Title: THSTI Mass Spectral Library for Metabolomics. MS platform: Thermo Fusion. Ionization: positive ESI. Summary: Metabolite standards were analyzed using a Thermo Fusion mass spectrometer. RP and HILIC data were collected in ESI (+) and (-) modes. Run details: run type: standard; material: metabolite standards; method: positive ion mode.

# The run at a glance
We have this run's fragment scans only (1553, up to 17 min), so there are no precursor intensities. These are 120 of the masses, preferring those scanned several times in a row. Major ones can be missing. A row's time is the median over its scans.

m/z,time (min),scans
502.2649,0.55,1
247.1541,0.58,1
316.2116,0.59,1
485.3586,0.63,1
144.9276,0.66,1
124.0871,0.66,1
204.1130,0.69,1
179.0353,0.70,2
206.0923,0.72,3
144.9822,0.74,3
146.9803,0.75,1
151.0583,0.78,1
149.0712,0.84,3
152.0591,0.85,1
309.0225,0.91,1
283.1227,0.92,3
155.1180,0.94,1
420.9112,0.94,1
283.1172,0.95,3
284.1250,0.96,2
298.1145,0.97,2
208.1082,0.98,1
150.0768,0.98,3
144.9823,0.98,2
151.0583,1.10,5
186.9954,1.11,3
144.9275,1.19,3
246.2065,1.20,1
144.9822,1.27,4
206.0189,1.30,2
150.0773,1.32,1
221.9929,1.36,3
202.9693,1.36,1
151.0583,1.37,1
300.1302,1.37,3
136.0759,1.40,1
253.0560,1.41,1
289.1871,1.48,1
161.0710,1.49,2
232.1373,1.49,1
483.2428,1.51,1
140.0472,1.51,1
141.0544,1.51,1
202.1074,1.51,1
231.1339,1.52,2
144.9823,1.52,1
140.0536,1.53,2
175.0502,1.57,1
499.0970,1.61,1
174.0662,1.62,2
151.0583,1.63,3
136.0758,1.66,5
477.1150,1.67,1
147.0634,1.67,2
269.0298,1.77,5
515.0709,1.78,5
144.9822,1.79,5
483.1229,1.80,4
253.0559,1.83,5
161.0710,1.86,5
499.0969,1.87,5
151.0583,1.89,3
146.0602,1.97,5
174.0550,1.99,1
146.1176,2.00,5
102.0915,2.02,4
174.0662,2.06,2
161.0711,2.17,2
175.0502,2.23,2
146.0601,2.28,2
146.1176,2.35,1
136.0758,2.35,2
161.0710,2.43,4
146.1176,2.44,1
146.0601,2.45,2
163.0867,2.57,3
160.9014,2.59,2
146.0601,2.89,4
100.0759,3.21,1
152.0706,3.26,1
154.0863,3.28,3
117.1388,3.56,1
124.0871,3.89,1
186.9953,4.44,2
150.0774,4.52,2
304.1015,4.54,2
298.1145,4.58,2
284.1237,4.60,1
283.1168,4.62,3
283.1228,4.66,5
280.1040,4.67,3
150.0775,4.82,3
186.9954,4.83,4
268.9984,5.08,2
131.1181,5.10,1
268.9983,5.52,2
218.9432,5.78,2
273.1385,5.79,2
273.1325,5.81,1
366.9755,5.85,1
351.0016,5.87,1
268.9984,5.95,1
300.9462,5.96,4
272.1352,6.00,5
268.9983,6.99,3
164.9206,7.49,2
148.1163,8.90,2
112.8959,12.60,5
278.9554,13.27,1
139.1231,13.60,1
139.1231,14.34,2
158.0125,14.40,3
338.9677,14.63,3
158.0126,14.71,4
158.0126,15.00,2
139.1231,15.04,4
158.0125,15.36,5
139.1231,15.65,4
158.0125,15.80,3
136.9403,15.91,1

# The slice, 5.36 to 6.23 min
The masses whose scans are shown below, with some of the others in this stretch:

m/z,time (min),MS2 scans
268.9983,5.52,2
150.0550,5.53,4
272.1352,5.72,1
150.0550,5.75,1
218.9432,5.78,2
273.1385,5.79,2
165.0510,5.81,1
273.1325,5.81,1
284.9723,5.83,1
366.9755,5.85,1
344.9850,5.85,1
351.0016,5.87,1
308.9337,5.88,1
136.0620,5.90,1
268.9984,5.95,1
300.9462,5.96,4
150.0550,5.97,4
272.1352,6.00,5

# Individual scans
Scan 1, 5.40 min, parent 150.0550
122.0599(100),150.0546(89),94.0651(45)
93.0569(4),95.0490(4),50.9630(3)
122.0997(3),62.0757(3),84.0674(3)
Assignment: Ion formula C8H8NO2+; adduct and structure open. Likely class: Pyridines and derivatives.
Peak formulas, by exact mass:
- m/z 150.0546 precursor
- m/z 122.0599 C7H8NO+ loss of CO
- m/z 94.0651 C6H8N+ loss of C2O2

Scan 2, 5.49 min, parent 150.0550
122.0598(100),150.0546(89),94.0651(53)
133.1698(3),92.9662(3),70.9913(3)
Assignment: C8H8NO2+; most likely C8H7NO2 as [M+H]+. No structure assigned.
Peak formulas, by exact mass:
- m/z 150.0546 precursor
- m/z 122.0598 C7H8NO+ loss of CO
- m/z 94.0651 C6H8N+ loss of C2O2
Possible structures for C8H7NO2 [M+H]+ (probability):
- 4-Hydroxymandelonitrile, N#CC(O)c1ccc(O)cc1 (0.34)
- other (0.66)

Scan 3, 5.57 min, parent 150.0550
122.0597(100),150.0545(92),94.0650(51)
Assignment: Ion formula C8H8NO2+; adduct and structure open.
Peak formulas, by exact mass:
- m/z 150.0545 precursor
- m/z 122.0597 C7H8NO+ loss of CO
- m/z 94.0650 C6H8N+ loss of C2O2
Possible structures for C8H9NO3 [M+H-H2O]+ (probability):
- Pyridoxal, Cc1ncc(CO)c(C=O)c1O (0.16)
- other (0.84)

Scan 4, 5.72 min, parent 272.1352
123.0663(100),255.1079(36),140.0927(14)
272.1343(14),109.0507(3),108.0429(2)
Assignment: C10H18N5O4+; most likely C10H17N5O4 as [M+H]+. No structure assigned. Likely class: Purine nucleosides.
Peak formulas, by exact mass:
- m/z 272.1343 precursor
- m/z 140.0927 C5H10N5+
- m/z 123.0663 C5H7N4+

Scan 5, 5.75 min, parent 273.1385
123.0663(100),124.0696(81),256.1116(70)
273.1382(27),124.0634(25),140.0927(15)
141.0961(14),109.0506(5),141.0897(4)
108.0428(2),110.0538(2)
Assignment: Tentative composition C10H18N5O4+. What was isolated is the M+1 isotope of that ion.

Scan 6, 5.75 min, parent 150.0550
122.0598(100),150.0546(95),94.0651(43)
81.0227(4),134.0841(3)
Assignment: C8H8NO2+; most likely C8H7NO2 as [M+H]+. No structure assigned.
Peak formulas, by exact mass:
- m/z 150.0546 precursor
- m/z 122.0598 C7H8NO+ loss of CO
- m/z 94.0651 C6H8N+ loss of C2O2
Possible structures for C8H7NO2 [M+H]+ (probability):
- 4-Hydroxymandelonitrile, N#CC(O)c1ccc(O)cc1 (0.34)
- other (0.66)

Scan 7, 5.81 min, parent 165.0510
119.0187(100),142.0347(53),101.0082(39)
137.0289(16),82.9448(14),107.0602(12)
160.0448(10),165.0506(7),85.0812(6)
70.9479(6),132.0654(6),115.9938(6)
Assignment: Probably not a sample metabolite as such: magnesium adduct ion, MgC6H9N2O2+.

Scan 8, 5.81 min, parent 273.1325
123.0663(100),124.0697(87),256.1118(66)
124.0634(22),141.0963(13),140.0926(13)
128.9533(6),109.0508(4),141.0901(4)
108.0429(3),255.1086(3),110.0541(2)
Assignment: Fragments with one fitting formula: 140.0926 C5H10N5+, 123.0663 C5H7N4+.

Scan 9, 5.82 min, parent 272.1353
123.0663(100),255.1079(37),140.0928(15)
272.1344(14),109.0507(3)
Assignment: C10H18N5O4+; most likely C10H17N5O4 as [M+H]+. No structure assigned. Likely class: Purine nucleosides.
Peak formulas, by exact mass:
- m/z 272.1344 precursor
- m/z 255.1079 C10H15N4O4+ loss of NH3
- m/z 140.0928 C5H10N5+
- m/z 123.0663 C5H7N4+

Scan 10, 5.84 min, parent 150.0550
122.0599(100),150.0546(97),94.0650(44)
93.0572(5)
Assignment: Ion formula C8H8NO2+; adduct and structure open.
Peak formulas, by exact mass:
- m/z 150.0546 precursor
- m/z 122.0599 C7H8NO+ loss of CO
- m/z 94.0650 C6H8N+ loss of C2O2

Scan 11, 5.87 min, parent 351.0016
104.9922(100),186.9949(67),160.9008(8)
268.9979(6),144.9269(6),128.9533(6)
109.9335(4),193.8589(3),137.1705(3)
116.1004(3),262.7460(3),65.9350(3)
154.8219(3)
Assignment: Probably not a sample metabolite as such: salt cluster ion, C8H12O8Na5+.

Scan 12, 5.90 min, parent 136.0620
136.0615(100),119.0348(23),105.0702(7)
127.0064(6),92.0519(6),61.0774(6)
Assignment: Ion formula C5H6N5+; adduct and structure open.

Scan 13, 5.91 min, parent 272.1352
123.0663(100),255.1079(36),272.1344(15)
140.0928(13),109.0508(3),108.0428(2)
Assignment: C10H18N5O4+; most likely C10H17N5O4 as [M+H]+. No structure assigned. Likely class: Purine nucleosides.
Peak formulas, by exact mass:
- m/z 272.1344 precursor
- m/z 255.1079 C10H15N4O4+ loss of NH3
- m/z 140.0928 C5H10N5+
- m/z 123.0663 C5H7N4+

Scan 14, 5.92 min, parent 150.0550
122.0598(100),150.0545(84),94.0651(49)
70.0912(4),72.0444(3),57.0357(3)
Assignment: C8H8NO2+; most likely C8H7NO2 as [M+H]+. No structure assigned.
Peak formulas, by exact mass:
- m/z 150.0545 precursor
- m/z 122.0598 C7H8NO+ loss of CO
- m/z 94.0651 C6H8N+ loss of C2O2
Possible structures for C8H7NO2 [M+H]+ (probability):
- 4-Hydroxymandelonitrile, N#CC(O)c1ccc(O)cc1 (0.34)
- other (0.66)

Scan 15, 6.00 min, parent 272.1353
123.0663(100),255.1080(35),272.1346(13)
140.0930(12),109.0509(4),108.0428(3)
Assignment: C10H18N5O4+; most likely C10H17N5O4 as [M+H]+. No structure assigned. Likely class: Purine nucleosides.
Peak formulas, by exact mass:
- m/z 272.1346 precursor
- m/z 255.1080 C10H15N4O4+ loss of NH3
- m/z 140.0930 C5H10N5+
- m/z 123.0663 C5H7N4+

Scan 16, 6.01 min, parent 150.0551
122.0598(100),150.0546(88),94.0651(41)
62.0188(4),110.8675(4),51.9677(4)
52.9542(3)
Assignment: C8H8NO2+; most likely C8H7NO2 as [M+H]+. No structure assigned.
Peak formulas, by exact mass:
- m/z 150.0546 precursor
- m/z 122.0598 C7H8NO+ loss of CO
- m/z 94.0651 C6H8N+ loss of C2O2
Possible structures for C8H7NO2 [M+H]+ (probability):
- 4-Hydroxymandelonitrile, N#CC(O)c1ccc(O)cc1 (0.21)
- other (0.79)

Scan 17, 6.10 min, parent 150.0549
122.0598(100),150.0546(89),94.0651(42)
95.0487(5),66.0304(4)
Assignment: Ion formula C8H8NO2+; adduct and structure open.
Peak formulas, by exact mass:
- m/z 150.0546 precursor
- m/z 122.0598 C7H8NO+ loss of CO
- m/z 95.0487 C6H7O+ loss of C2HNO
- m/z 94.0651 C6H8N+ loss of C2O2
Possible structures for C8H9NO3 [M+H-H2O]+ (probability):
- Pyridoxal, Cc1ncc(CO)c(C=O)c1O (0.16)
- other (0.84)

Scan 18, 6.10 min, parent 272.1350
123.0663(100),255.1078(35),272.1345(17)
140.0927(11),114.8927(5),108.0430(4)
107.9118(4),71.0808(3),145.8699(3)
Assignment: C10H18N5O4+; most likely C10H17N5O4 as [M+H]+. No structure assigned. Likely class: Purine nucleosides.
Peak formulas, by exact mass:
- m/z 272.1345 precursor
- m/z 140.0927 C5H10N5+
- m/z 123.0663 C5H7N4+

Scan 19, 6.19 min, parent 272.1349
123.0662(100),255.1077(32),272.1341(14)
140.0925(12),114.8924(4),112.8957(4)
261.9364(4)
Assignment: C10H18N5O4+; most likely C10H17N5O4 as [M+H]+. No structure assigned. Likely class: Purine nucleosides.
Peak formulas, by exact mass:
- m/z 272.1341 precursor
- m/z 140.0925 C5H10N5+

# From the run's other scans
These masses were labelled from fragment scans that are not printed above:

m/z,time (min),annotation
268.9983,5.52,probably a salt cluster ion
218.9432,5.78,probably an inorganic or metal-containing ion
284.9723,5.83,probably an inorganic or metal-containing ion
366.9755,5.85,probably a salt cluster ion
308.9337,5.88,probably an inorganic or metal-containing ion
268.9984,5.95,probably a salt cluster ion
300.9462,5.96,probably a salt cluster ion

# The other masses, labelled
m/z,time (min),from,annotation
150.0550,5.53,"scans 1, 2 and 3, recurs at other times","probably C8H7NO2 [M+H]+ (perhaps background, or a peak's tail)"
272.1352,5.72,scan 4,probably C10H17N5O4 [M+H]+
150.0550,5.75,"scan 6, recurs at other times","probably C8H7NO2 [M+H]+ (perhaps background, or a peak's tail)"
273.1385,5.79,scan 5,perhaps an isotope peak of C10H18N5O4+
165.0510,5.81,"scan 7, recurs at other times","probably a magnesium adduct ion (perhaps background, or a peak's tail)"
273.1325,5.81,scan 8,unassigned
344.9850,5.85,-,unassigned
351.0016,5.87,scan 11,probably a salt cluster ion
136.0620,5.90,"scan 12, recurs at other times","probably C5H6N5+ (perhaps background, or a peak's tail)"
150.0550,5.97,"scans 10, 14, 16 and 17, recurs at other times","probably C8H7NO2 [M+H]+ (perhaps background, or a peak's tail)"
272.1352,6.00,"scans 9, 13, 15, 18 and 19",probably C10H17N5O4 [M+H]+